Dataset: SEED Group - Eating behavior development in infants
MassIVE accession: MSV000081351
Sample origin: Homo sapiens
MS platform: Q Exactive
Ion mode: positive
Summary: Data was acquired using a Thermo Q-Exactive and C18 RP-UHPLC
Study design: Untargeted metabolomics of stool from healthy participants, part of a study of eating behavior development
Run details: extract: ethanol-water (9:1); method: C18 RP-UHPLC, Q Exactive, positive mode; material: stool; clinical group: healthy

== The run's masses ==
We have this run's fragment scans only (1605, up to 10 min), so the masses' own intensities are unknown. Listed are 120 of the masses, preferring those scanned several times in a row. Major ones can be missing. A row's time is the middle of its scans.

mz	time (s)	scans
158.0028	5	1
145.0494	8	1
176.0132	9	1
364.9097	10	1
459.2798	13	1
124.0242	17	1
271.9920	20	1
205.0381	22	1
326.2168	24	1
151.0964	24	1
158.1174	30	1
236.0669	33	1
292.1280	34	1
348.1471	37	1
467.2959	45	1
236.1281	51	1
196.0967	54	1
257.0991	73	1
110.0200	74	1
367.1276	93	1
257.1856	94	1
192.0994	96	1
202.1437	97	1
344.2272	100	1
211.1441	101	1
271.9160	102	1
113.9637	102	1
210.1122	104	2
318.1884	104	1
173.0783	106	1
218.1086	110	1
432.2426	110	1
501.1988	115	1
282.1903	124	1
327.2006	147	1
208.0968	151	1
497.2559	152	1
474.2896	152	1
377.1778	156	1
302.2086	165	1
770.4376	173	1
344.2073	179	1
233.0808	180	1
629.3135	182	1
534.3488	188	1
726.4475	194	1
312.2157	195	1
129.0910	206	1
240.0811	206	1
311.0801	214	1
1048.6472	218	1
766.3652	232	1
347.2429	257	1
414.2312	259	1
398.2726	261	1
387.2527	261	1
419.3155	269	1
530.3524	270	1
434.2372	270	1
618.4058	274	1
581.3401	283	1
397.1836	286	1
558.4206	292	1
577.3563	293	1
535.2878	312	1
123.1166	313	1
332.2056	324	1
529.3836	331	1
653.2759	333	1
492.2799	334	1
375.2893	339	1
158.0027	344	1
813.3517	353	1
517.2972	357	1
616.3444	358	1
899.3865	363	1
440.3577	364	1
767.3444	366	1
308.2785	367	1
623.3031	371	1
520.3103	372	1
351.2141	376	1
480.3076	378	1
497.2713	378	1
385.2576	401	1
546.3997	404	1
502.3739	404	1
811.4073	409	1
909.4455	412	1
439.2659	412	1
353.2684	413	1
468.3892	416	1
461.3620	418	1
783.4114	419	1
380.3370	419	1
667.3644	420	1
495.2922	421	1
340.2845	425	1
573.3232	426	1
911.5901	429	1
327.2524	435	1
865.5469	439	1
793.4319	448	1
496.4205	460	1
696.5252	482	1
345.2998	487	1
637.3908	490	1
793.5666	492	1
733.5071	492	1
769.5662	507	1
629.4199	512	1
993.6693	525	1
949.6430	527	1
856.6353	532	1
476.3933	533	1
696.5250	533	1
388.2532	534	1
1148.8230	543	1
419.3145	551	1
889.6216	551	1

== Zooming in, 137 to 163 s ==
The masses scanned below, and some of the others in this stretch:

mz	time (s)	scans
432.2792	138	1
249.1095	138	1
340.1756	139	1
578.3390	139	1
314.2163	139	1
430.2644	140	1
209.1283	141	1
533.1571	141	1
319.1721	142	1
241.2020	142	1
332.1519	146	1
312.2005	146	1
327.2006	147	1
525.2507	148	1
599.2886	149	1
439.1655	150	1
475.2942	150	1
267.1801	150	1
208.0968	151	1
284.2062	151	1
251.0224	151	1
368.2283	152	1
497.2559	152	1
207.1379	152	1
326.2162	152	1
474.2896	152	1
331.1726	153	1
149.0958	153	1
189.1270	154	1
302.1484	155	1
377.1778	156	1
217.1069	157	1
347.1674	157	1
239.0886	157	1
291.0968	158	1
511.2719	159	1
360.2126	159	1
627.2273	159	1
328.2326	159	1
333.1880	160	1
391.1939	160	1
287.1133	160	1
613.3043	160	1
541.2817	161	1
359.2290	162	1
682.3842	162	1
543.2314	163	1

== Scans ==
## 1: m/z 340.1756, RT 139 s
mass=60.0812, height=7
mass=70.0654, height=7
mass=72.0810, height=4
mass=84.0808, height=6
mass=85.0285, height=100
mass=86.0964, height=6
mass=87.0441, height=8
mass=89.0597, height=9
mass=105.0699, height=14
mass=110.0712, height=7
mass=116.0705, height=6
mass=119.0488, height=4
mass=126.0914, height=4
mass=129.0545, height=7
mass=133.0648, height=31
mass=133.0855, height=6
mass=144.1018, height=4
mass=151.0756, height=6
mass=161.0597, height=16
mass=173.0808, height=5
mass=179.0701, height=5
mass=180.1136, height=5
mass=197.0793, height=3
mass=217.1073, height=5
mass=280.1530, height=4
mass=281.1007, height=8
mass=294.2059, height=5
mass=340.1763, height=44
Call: The ion is C17H26NO6+. Likely class: Fatty Acyls.
Fragment ions: m/z 60.0812 C3H10N+ | m/z 70.0654 C4H8N+ | m/z 84.0808 C5H10N+ | m/z 85.0285 C4H5O2+ | m/z 86.0964 C5H12N+ | m/z 87.0441 C4H7O2+ | m/z 89.0597 C4H9O2+ | m/z 105.0699 C8H9+ | m/z 116.0705 C5H10NO2+ | m/z 119.0488 C8H7O+ | m/z 129.0545 C6H9O3+ | m/z 133.0648 C9H9O+ | m/z 151.0756 C9H11O2+ | m/z 161.0597 C10H9O2+ | m/z 173.0808 C8H13O4+ | m/z 179.0701 C10H11O3+ | m/z 217.1073 C10H17O5+ | m/z 281.1007 C14H17O6+ (C3H9N lost) | m/z 340.1763 C17H26NO6+ (precursor)

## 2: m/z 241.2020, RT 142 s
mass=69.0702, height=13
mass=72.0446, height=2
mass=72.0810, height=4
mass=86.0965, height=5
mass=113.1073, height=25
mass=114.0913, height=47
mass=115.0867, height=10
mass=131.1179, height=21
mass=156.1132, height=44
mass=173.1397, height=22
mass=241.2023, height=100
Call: C12H25N4O+; most likely C12H24N4O as [M+H]+. No structure assigned. Likely class: Carboxylic acids and derivatives.
Fragment ions: m/z 69.0702 C5H9+ | m/z 72.0810 C4H10N+ | m/z 86.0965 C5H12N+ | m/z 113.1073 C6H13N2+ | m/z 114.0913 C6H12NO+ | m/z 115.0867 C5H11N2O+ | m/z 131.1179 C6H15N2O+ | m/z 156.1132 C7H14N3O+ (C5H11N lost) | m/z 173.1397 C7H17N4O+ (C5H8 lost) | m/z 241.2023 C12H25N4O+ (precursor)
Chance of each structure for C12H24N4O [M+H]+: CC(=O)NCCCCNC(N)=NCC=C(C)C: 29% | CC(=O)NCCCCN(CC=C(C)C)C(=N)N: 24% | not listed: 47%

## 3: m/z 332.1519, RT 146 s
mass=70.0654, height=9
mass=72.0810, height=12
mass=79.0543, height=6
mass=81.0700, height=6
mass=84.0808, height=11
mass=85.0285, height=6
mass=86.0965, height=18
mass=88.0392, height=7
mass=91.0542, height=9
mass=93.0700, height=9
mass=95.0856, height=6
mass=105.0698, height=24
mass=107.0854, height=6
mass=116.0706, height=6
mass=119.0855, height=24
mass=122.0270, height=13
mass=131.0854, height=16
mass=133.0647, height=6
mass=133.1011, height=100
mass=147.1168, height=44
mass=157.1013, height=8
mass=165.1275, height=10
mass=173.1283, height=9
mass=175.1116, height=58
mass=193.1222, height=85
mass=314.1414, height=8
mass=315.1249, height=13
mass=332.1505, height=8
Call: C15H26NO5S+; most likely C15H25NO5S as [M+H]+. No structure assigned.
Fragment ions: m/z 70.0654 C4H8N+ | m/z 72.0810 C4H10N+ | m/z 79.0543 C6H7+ | m/z 81.0700 C6H9+ | m/z 84.0808 C5H10N+ | m/z 85.0285 C4H5O2+ | m/z 86.0965 C5H12N+ | m/z 88.0392 C3H6NO2+ | m/z 91.0542 C7H7+ | m/z 93.0700 C7H9+ | m/z 95.0856 C7H11+ | m/z 105.0698 C8H9+ | m/z 107.0854 C8H11+ | m/z 116.0706 C5H10NO2+ | m/z 119.0855 C9H11+ | m/z 122.0270 C3H8NO2S+ | m/z 131.0854 C10H11+ | m/z 133.0647 C9H9O+ | m/z 147.1168 C11H15+ | m/z 157.1013 C12H13+ | m/z 165.1275 C11H17O+ | m/z 175.1116 C12H15O+ | m/z 193.1222 C12H17O2+ | m/z 314.1414 C15H24NO4S+ (H2O lost) | m/z 315.1249 C15H23O5S+ (NH3 lost) | m/z 332.1505 C15H26NO5S+ (precursor)

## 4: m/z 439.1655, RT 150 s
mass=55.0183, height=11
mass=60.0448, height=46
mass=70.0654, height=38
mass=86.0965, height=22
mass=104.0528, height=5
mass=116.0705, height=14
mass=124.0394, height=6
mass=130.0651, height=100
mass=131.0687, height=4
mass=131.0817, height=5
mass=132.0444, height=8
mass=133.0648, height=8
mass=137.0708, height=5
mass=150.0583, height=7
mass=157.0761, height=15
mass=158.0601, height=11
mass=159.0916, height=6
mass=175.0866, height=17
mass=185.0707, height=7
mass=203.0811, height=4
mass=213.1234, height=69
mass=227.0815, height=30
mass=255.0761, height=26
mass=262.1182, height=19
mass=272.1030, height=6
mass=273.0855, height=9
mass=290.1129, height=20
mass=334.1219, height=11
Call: C19H27N4O6S+; most likely C19H26N4O6S as [M+H]+. No structure assigned. Likely class: Carboxylic acids and derivatives.
Fragment ions: m/z 55.0183 C3H3O+ | m/z 60.0448 C2H6NO+ | m/z 70.0654 C4H8N+ | m/z 86.0965 C5H12N+ | m/z 104.0528 C4H10NS+ | m/z 116.0705 C5H10NO2+ | m/z 124.0394 C6H6NO2+ | m/z 130.0651 C9H8N+ | m/z 131.0817 C5H11N2O2+ | m/z 132.0444 C8H6NO+ | m/z 133.0648 C9H9O+ | m/z 137.0708 C7H9N2O+ | m/z 150.0583 C5H12NO2S+ | m/z 157.0761 C10H9N2+ | m/z 158.0601 C10H8NO+ | m/z 159.0916 C10H11N2+ | m/z 175.0866 C10H11N2O+ | m/z 203.0811 C11H11N2O2+ | m/z 213.1234 C10H17N2O3+ | m/z 262.1182 C13H16N3O3+ | m/z 272.1030 C14H14N3O3+ | m/z 290.1129 C14H16N3O4+ | m/z 334.1219 C16H20N3O3S+
Chance of each structure for C19H26N4O6S [M+H]+: CSCCC(NC(=O)C(CC1(O)C=Nc2ccccc21)NC(=O)C(N)CO)C(=O)O (in silico): 12% | not listed: 88%

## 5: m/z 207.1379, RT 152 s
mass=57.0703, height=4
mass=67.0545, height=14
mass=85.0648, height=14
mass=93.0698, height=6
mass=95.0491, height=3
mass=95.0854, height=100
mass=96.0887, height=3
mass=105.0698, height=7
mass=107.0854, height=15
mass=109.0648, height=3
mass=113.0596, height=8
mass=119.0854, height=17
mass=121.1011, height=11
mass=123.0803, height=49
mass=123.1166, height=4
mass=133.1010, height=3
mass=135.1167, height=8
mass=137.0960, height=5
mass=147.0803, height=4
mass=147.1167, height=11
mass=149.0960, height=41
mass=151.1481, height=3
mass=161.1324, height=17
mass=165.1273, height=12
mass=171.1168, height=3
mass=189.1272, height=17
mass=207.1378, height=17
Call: The ion is C13H19O2+.
Fragment ions: m/z 67.0545 C5H7+ | m/z 85.0648 C5H9O+ | m/z 93.0698 C7H9+ | m/z 95.0854 C7H11+ | m/z 105.0698 C8H9+ | m/z 107.0854 C8H11+ | m/z 113.0596 C6H9O2+ (C7H10 lost) | m/z 119.0854 C9H11+ (C4H8O2 lost) | m/z 121.1011 C9H13+ (C4H6O2 lost) | m/z 123.0803 C8H11O+ (C5H8O lost) | m/z 123.1166 C9H15+ (C4H4O2 lost) | m/z 135.1167 C10H15+ (C3H4O2 lost) | m/z 137.0960 C9H13O+ (C4H6O lost) | m/z 147.0803 C10H11O+ (C3H8O lost) | m/z 147.1167 C11H15+ (C2H4O2 lost) | m/z 149.0960 C10H13O+ (C3H6O lost) | m/z 161.1324 C12H17+ (CH2O2 lost) | m/z 165.1273 C11H17O+ (C2H2O lost) | m/z 189.1272 C13H17O+ (H2O lost) | m/z 207.1378 C13H19O2+ (precursor)
Chance of each structure for C13H18O2 [M+H]+: 4-Oxo-b-ionone, CC(=O)C=CC1=C(C)C(=O)CCC1(C)C: 8% | 3,5,5-trimethyl-4-[(E)-3-oxobut-1-enyl]cyclohex-2-en-1-one, CC(=O)C=CC1C(C)=CC(=O)CC1(C)C: 5% | not listed: 87%

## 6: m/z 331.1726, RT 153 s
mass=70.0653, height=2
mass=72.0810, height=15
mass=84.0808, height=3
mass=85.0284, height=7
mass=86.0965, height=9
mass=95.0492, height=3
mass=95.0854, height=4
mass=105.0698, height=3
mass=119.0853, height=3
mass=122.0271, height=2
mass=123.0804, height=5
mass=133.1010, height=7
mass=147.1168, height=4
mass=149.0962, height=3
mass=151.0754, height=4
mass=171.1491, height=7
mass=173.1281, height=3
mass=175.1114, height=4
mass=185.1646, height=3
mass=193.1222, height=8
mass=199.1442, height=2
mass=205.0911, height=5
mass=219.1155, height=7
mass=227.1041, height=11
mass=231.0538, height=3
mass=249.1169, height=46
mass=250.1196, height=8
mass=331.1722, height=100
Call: Small ions: 149.0962 C10H13O+, 147.1168 C11H15+, 119.0853 C9H11+, 105.0698 C8H9+, 95.0854 C7H11+, 95.0492 C6H7O+, 86.0965 C5H12N+, 85.0284 C4H5O2+, 84.0808 C5H10N+, 72.0810 C4H10N+. Often a marker: 86.0965 (leucine or isoleucine immonium); isomers are possible.

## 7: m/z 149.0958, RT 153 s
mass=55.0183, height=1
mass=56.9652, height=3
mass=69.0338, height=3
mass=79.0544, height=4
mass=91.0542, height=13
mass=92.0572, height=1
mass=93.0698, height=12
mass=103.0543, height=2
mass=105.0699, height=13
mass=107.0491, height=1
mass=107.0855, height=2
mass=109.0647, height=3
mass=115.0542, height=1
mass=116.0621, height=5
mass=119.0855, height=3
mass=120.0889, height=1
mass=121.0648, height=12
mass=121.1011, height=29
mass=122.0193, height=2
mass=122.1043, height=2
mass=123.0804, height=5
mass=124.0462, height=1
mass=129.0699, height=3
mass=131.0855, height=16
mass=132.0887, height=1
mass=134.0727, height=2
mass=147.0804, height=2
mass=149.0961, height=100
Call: The ion is C10H13O+.
Fragment ions: m/z 69.0338 C4H5O+ (C6H8 lost) | m/z 79.0544 C6H7+ (C4H6O lost) | m/z 91.0542 C7H7+ (C3H6O lost) | m/z 93.0698 C7H9+ (C3H4O lost) | m/z 103.0543 C8H7+ (C2H6O lost) | m/z 105.0699 C8H9+ (C2H4O lost) | m/z 107.0491 C7H7O+ (C3H6 lost) | m/z 107.0855 C8H11+ (C2H2O lost) | m/z 109.0647 C7H9O+ (C3H4 lost) | m/z 116.0621 C9H8+• | m/z 119.0855 C9H11+ (CH2O lost) | m/z 121.0648 C8H9O+ (C2H4 lost) | m/z 121.1011 C9H13+ (CO lost) | m/z 123.0804 C8H11O+ (C2H2 lost) | m/z 131.0855 C10H11+ (H2O lost) | m/z 149.0961 C10H13O+ (precursor)

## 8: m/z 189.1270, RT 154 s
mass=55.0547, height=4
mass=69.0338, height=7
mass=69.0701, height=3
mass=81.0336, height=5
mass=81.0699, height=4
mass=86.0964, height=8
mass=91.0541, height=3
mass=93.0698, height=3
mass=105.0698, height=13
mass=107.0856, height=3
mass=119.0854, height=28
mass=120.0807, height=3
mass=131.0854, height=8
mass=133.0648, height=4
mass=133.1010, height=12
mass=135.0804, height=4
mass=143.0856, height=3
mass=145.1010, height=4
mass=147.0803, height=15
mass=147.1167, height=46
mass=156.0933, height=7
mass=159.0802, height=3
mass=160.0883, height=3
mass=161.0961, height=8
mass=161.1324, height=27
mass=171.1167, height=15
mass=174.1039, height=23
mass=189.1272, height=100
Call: Neutral losses: H2O to 171.1167, CO to 161.1324, C2H2O to 147.1167, C3H6 to 147.0803. Small ions: 171.1167 C13H15+, 161.1324 C12H17+, 147.1167 C11H15+, 145.1010 C11H13+, 143.0856 C11H11+, 131.0854 C10H11+, 120.0807 C8H10N+, 119.0854 C9H11+, 107.0856 C8H11+, 105.0698 C8H9+, 93.0698 C7H9+, 91.0541 C7H7+, 81.0699 C6H9+, 81.0336 C5H5O+, 69.0701 C5H9+, 69.0338 C4H5O+, 55.0547 C4H7+.

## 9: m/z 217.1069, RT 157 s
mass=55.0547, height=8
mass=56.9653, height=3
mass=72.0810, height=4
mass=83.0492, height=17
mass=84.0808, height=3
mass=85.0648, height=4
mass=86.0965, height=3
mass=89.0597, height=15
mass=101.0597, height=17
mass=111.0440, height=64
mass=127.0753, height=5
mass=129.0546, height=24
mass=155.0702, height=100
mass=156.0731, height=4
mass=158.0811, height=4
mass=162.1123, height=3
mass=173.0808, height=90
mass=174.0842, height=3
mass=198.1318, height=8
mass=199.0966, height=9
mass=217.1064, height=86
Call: Tentatively Lactone G (AA-DEG), O=C1CCCCC(=O)OCCOCCO1 (C10H16O5, [M+H]+).
Fragment ions: m/z 55.0547 C4H7+ | m/z 83.0492 C5H7O+ | m/z 85.0648 C5H9O+ | m/z 89.0597 C4H9O2+ | m/z 101.0597 C5H9O2+ | m/z 111.0440 C6H7O2+ | m/z 127.0753 C7H11O2+ (C3H6O3 lost) | m/z 129.0546 C6H9O3+ (C4H8O2 lost) | m/z 155.0702 C8H11O3+ (C2H6O2 lost) | m/z 173.0808 C8H13O4+ (C2H4O lost) | m/z 199.0966 C10H15O4+ (H2O lost) | m/z 217.1064 C10H17O5+ (precursor)
Chance of each structure for C10H16O5 [M+H]+: Lactone G (AA-DEG), O=C1CCCCC(=O)OCCOCCO1: 62% | not listed: 38%

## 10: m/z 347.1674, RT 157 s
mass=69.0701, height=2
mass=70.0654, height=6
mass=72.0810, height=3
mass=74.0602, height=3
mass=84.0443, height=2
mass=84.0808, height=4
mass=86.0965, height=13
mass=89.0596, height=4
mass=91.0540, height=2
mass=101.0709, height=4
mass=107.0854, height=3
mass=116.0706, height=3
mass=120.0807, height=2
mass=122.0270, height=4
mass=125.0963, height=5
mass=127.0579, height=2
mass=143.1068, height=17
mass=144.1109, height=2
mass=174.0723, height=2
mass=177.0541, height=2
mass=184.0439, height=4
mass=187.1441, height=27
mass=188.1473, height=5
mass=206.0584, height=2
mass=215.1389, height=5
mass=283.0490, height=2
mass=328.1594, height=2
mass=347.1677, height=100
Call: Ranked ion formulas (unconfirmed): C12H23N6O6+, score 0.09. Small ions: 143.1068 C8H15O2+, 125.0963 C8H13O+, 120.0807 C8H10N+, 116.0706 C5H10NO2+, 107.0854 C8H11+, 101.0709 C4H9N2O+, 91.0540 C7H7+, 89.0596 C4H9O2+, 86.0965 C5H12N+, 84.0808 C5H10N+, 84.0443 C4H6NO+, 74.0602 C3H8NO+, 72.0810 C4H10N+, 70.0654 C4H8N+, 69.0701 C5H9+. Often a marker: 86.0965 (leucine or isoleucine immonium), 84.0808 (lysine or pipecolate immonium), 70.0654 (proline immonium); isomers are possible.

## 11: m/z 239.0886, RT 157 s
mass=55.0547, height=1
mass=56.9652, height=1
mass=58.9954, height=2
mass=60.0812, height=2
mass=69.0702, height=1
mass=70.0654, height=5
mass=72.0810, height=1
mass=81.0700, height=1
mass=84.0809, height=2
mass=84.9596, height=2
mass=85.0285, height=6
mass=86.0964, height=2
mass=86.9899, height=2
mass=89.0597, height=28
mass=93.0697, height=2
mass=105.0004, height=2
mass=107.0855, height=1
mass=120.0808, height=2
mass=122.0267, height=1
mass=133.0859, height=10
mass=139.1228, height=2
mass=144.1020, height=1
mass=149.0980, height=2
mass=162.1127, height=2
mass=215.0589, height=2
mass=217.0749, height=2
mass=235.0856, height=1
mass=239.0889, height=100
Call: Appears at about the same time as scan 9, and the two masses fit one molecule, C10H16O5, as [M+H]+ there and [M+Na]+ here. Without that clue: Small ions: 120.0808 C8H10N+, 107.0855 C8H11+, 93.0697 C7H9+, 89.0597 C4H9O2+, 86.0964 C5H12N+, 85.0285 C4H5O2+, 84.0809 C5H10N+, 70.0654 C4H8N+. Often a marker: 89.0597 (polyethylene glycol unit), 85.0285 (the acylcarnitine marker), 70.0654 (proline immonium); isomers are possible.

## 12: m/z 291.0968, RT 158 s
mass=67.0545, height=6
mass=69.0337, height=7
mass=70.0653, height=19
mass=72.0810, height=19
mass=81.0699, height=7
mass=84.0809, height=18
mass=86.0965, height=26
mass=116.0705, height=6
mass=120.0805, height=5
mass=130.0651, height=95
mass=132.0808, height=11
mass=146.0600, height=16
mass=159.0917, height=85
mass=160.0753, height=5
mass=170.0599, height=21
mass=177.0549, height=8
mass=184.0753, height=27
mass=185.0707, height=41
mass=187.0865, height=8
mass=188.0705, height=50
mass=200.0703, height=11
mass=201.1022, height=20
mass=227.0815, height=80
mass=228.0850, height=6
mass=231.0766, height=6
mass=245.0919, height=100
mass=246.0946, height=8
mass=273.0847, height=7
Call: Tentatively Malonyltryptophan, O=C(O)CC(=O)NC(Cc1c[nH]c2ccccc12)C(=O)O (C14H14N2O5, [M+H]+). Likely class: Carboxylic acids and derivatives.
Fragment ions: m/z 67.0545 C5H7+ | m/z 69.0337 C4H5O+ | m/z 70.0653 C4H8N+ | m/z 72.0810 C4H10N+ | m/z 81.0699 C6H9+ | m/z 84.0809 C5H10N+ | m/z 116.0705 C5H10NO2+ | m/z 120.0805 C8H10N+ | m/z 130.0651 C9H8N+ | m/z 132.0808 C9H10N+ | m/z 146.0600 C9H8NO+ | m/z 159.0917 C10H11N2+ | m/z 160.0753 C10H10NO+ | m/z 170.0599 C11H8NO+ | m/z 177.0549 C10H9O3+ | m/z 184.0753 C12H10NO+ | m/z 185.0707 C11H9N2O+ | m/z 187.0865 C11H11N2O+ | m/z 188.0705 C11H10NO2+ | m/z 200.0703 C12H10NO2+ (C2H5NO3 lost) | m/z 201.1022 C12H13N2O+ (C2H2O4 lost) | m/z 227.0815 C13H11N2O2+ (CH2O2 + H2O lost) | m/z 231.0766 C12H11N2O3+ (C2H4O2 lost) | m/z 245.0919 C13H13N2O3+ (CH2O2 lost)
Chance of each structure for C14H14N2O5 [M+H]+: Malonyltryptophan, O=C(O)CC(=O)NC(Cc1c[nH]c2ccccc12)C(=O)O: 58% | not listed: 42%

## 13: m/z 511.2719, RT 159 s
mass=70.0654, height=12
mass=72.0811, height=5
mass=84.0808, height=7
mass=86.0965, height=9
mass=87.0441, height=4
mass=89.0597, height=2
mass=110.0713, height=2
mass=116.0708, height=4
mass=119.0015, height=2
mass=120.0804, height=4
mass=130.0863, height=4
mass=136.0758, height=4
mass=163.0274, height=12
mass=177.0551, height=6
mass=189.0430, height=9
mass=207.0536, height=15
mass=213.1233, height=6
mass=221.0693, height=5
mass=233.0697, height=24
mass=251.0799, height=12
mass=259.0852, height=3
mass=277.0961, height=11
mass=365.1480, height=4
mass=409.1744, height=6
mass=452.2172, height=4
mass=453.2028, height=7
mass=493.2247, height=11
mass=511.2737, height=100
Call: Small ions: 136.0758 C8H10NO+, 130.0863 C6H12NO2+, 120.0804 C8H10N+, 116.0708 C5H10NO2+, 89.0597 C4H9O2+, 87.0441 C4H7O2+, 86.0965 C5H12N+, 84.0808 C5H10N+, 72.0811 C4H10N+, 70.0654 C4H8N+. Often a marker: 136.0758 (tyrosine immonium), 120.0804 (phenylalanine immonium), 86.0965 (leucine or isoleucine immonium); isomers are possible.

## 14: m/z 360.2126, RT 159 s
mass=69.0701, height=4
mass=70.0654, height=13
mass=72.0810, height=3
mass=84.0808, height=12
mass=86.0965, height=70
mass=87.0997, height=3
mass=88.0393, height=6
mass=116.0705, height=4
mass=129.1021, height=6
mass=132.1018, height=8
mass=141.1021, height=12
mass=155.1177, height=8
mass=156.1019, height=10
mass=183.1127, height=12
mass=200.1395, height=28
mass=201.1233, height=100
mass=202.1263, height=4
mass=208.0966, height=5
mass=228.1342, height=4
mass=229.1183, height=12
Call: Tentatively Leu-Asp-Ile, CCC(C)C(NC(=O)C(CC(=O)O)NC(=O)C(N)CC(C)C)C(=O)O or a related isomer (C16H29N3O6, [M+H]+).
Fragment ions: m/z 70.0654 C4H8N+ | m/z 84.0808 C5H10N+ | m/z 86.0965 C5H12N+ | m/z 88.0393 C3H6NO2+ | m/z 116.0705 C5H10NO2+ | m/z 129.1021 C6H13N2O+ | m/z 132.1018 C6H14NO2+ | m/z 141.1021 C7H13N2O+ | m/z 155.1177 C8H15N2O+ | m/z 156.1019 C8H14NO2+ | m/z 183.1127 C9H15N2O2+ | m/z 200.1395 C9H18N3O2+ | m/z 201.1233 C9H17N2O3+ | m/z 228.1342 C10H18N3O3+ | m/z 229.1183 C10H17N2O4+
Chance of each structure for C16H29N3O6 [M+H]+: Leu-Asp-Ile, CCC(C)C(NC(=O)C(CC(=O)O)NC(=O)C(N)CC(C)C)C(=O)O: 10% | Ile-Asp-Ile, CCC(C)C(N)C(=O)NC(CC(=O)O)C(=O)NC(C(=O)O)C(C)CC: 8% | Leu-Asp-Leu, CC(C)CC(N)C(=O)NC(CC(=O)O)C(=O)NC(CC(C)C)C(=O)O: 6% | Ile-Asp-Leu, CCC(C)C(N)C(=O)NC(CC(=O)O)C(=O)NC(CC(C)C)C(=O)O: 4% | not listed: 72%

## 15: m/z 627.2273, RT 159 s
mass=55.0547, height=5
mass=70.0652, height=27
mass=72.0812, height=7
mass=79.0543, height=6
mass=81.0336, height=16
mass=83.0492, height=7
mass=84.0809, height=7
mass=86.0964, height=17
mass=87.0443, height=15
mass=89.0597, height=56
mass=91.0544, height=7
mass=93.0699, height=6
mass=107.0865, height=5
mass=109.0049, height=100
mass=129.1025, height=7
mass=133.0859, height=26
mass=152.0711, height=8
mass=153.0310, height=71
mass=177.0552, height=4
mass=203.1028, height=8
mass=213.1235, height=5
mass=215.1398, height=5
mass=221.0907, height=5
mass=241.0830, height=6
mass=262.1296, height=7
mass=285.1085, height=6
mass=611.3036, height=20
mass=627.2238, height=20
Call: Small ions: 152.0711 C8H10NO2+, 129.1025 C6H13N2O+, 93.0699 C7H9+, 91.0544 C7H7+, 89.0597 C4H9O2+, 87.0443 C4H7O2+, 86.0964 C5H12N+, 84.0809 C5H10N+, 83.0492 C5H7O+, 81.0336 C5H5O+, 79.0543 C6H7+, 72.0812 C4H10N+, 70.0652 C4H8N+, 55.0547 C4H7+. Often a marker: 89.0597 (polyethylene glycol unit), 86.0964 (leucine or isoleucine immonium), 70.0652 (proline immonium); isomers are possible.

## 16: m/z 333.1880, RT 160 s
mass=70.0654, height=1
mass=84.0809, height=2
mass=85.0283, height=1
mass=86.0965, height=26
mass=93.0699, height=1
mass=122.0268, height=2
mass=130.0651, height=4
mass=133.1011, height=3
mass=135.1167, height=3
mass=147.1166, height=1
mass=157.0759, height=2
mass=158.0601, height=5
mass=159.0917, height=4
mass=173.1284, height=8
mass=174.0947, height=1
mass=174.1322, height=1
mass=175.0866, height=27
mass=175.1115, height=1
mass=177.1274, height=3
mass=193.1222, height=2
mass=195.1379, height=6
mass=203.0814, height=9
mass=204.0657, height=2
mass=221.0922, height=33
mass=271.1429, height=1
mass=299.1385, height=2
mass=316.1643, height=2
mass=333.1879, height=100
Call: Small ions: 135.1167 C10H15+, 130.0651 C9H8N+, 86.0965 C5H12N+, 84.0809 C5H10N+. Often a marker: 86.0965 (leucine or isoleucine immonium); isomers are possible.

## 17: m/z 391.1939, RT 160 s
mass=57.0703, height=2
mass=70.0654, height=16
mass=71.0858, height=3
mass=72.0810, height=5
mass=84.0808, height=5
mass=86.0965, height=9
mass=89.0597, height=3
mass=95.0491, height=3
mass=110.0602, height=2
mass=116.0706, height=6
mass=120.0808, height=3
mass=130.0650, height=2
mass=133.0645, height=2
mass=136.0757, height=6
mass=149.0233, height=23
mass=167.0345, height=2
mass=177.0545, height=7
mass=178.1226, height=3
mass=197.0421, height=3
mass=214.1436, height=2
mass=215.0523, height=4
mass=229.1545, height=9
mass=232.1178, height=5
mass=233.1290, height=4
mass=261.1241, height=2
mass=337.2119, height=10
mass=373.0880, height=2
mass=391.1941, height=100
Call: Tentative composition C17H28N4NaO5+. This ion alone may not settle the call.
Fragment ions: m/z 57.0703 C4H9+ | m/z 70.0654 C4H8N+ | m/z 71.0858 C5H11+ | m/z 72.0810 C4H10N+ | m/z 84.0808 C5H10N+ | m/z 86.0965 C5H12N+ | m/z 95.0491 C6H7O+ | m/z 110.0602 C6H8NO+ | m/z 116.0706 C5H10NO2+ | m/z 120.0808 C8H10N+ | m/z 130.0650 C9H8N+ | m/z 133.0645 C9H9O+ | m/z 136.0757 C8H10NO+ | m/z 149.0233 C8H5O3+ | m/z 177.0545 C10H9O3+ | m/z 178.1226 C11H16NO+ | m/z 197.0421 C7H10NaO5+ | m/z 214.1436 C11H20NO3+ | m/z 229.1545 C11H21N2O3+ | m/z 232.1178 C10H18NO5+ | m/z 261.1241 C14H17N2O3+ | m/z 391.1941 C17H28N4NaO5+ (precursor)

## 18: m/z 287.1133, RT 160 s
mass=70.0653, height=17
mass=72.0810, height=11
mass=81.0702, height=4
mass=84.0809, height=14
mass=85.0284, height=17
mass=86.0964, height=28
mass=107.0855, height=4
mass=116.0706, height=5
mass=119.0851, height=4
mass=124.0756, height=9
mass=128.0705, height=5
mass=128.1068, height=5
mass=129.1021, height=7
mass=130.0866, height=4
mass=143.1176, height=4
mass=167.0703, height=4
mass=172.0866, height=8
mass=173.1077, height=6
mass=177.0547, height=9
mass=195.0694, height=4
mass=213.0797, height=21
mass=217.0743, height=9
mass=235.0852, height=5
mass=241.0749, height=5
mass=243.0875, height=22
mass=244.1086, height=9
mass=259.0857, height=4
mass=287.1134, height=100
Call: C14H15N4O3+; most likely C14H14N4O3 as [M+H]+. No structure assigned.
Fragment ions: m/z 70.0653 C4H8N+ | m/z 72.0810 C4H10N+ | m/z 81.0702 C6H9+ | m/z 84.0809 C5H10N+ | m/z 85.0284 C4H5O2+ | m/z 107.0855 C8H11+ | m/z 116.0706 C5H10NO2+ | m/z 119.0851 C9H11+ | m/z 124.0756 C7H10NO+ | m/z 128.0705 C6H10NO2+ | m/z 167.0703 C9H11O3+ | m/z 172.0866 C10H10N3+ | m/z 173.1077 C11H13N2+ | m/z 177.0547 C10H9O3+ | m/z 217.0743 C12H11NO3+• | m/z 243.0875 C12H11N4O2+ (C2H4O lost) | m/z 244.1086 C13H14N3O2+ (HNCO lost) | m/z 287.1134 C14H15N4O3+ (precursor)
Chance of each structure for C14H14N4O3 [M+H]+: 10-(2-hydroxyethyl)-7,8-dimethylbenzo[g]pteridine-2,4-dione, Cc1cc2nc3c(=O)[nH]c(=O)nc-3n(CCO)c2cc1C: 14% | not listed: 86%

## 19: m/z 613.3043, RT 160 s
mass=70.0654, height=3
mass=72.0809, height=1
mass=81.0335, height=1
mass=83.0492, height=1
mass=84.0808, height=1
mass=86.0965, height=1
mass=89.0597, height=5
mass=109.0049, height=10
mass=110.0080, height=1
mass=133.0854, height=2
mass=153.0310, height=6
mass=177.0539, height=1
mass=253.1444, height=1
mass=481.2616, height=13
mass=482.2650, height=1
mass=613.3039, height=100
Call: Tentative composition C35H41N4O6+. This scan alone may not settle the call.
Fragment ions: m/z 70.0654 C4H8N+ | m/z 72.0809 C4H10N+ | m/z 81.0335 C5H5O+ | m/z 83.0492 C5H7O+ | m/z 84.0808 C5H10N+ | m/z 86.0965 C5H12N+ | m/z 177.0539 C10H9O3+ | m/z 481.2616 C30H33N4O2+ | m/z 613.3039 C35H41N4O6+ (precursor)

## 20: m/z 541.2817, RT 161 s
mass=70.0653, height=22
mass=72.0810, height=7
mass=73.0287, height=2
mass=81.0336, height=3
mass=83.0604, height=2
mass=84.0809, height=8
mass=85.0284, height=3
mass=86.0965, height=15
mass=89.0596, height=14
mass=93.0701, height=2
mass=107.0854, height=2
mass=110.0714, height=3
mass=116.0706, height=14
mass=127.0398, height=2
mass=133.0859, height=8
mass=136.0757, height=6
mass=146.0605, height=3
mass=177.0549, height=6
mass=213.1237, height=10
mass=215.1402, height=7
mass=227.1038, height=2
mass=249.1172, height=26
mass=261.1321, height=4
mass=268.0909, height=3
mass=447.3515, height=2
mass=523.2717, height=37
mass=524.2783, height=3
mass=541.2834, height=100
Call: Neutral losses: H2O to 523.2717. Small ions: 136.0757 C8H10NO+, 116.0706 C5H10NO2+, 107.0854 C8H11+, 89.0596 C4H9O2+, 86.0965 C5H12N+, 85.0284 C4H5O2+, 84.0809 C5H10N+, 81.0336 C5H5O+, 73.0287 C3H5O2+, 72.0810 C4H10N+, 70.0653 C4H8N+. Often a marker: 136.0757 (tyrosine immonium), 89.0596 (polyethylene glycol unit), 86.0965 (leucine or isoleucine immonium); isomers are possible.

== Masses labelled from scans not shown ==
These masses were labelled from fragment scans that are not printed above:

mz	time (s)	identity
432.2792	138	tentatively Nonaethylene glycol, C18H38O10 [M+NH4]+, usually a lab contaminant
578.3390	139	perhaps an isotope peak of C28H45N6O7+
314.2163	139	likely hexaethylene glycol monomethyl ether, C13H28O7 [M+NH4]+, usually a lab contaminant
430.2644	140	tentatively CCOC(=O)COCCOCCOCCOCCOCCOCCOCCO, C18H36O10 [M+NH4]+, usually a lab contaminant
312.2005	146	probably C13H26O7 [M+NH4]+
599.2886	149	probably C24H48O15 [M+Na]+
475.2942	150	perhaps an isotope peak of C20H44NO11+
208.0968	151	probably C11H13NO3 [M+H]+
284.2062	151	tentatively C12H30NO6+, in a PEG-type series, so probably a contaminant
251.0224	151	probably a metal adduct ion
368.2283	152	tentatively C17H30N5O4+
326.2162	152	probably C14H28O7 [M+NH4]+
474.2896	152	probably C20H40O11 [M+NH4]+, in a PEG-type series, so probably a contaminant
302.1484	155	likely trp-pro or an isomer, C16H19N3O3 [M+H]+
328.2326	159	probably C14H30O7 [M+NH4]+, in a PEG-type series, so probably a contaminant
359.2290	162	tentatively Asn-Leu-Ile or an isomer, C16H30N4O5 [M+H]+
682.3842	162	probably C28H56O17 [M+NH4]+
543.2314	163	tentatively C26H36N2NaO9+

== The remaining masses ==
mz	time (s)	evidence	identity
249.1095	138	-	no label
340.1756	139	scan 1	C17H26NO6+
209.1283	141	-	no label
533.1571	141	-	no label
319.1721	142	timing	probably [M+Na]+ of the molecule that gives 314.2163 (likely hexaethylene glycol monomethyl ether), usually a lab contaminant
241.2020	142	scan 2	probably C12H24N4O [M+H]+
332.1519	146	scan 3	probably C15H25NO5S [M+H]+
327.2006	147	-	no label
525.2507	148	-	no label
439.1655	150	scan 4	probably C19H26N4O6S [M+H]+
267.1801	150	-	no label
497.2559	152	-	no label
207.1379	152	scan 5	C13H19O2+
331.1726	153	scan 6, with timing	probably [M+Na]+ of the molecule that gives 326.2162 (C14H28O7)
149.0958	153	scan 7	C10H13O+
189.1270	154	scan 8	no label
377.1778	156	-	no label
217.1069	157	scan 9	tentatively Lactone G (AA-DEG), C10H16O5 [M+H]+, usually a lab contaminant
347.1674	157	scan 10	no label
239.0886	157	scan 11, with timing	probably [M+Na]+ of the molecule that gives 217.1069 (tentatively Lactone G (AA-DEG)), usually a lab contaminant
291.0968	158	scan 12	tentatively Malonyltryptophan, C14H14N2O5 [M+H]+
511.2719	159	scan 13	no label
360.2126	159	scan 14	tentatively Leu-Asp-Ile or an isomer, C16H29N3O6 [M+H]+
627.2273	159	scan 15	no label
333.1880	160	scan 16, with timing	probably [M+Na]+ of the molecule that gives 328.2326 (C14H30O7), in a PEG-type series, so probably a contaminant
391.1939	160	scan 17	tentatively C17H28N4NaO5+
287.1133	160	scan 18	probably C14H14N4O3 [M+H]+
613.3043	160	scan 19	tentatively C35H41N4O6+
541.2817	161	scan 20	no label

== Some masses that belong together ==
- At 139 s, 2 masses probably come from one molecule, likely hexaethylene glycol monomethyl ether (C13H28O7), usually a lab contaminant: 314.2163 [M+NH4]+ and 319.1721 [M+Na]+.
- At 152 s, 2 masses probably come from one molecule, C14H28O7: 326.2162 [M+NH4]+ and 331.1726 [M+Na]+.
- At 157 s, 2 masses probably come from one molecule, tentatively Lactone G (AA-DEG) (C10H16O5), usually a lab contaminant: 217.1069 [M+H]+ and 239.0886 [M+Na]+.
- At 159 s, 2 masses probably come from one molecule, C14H30O7, in a PEG-type series, so probably a contaminant: 328.2326 [M+NH4]+ and 333.1880 [M+Na]+.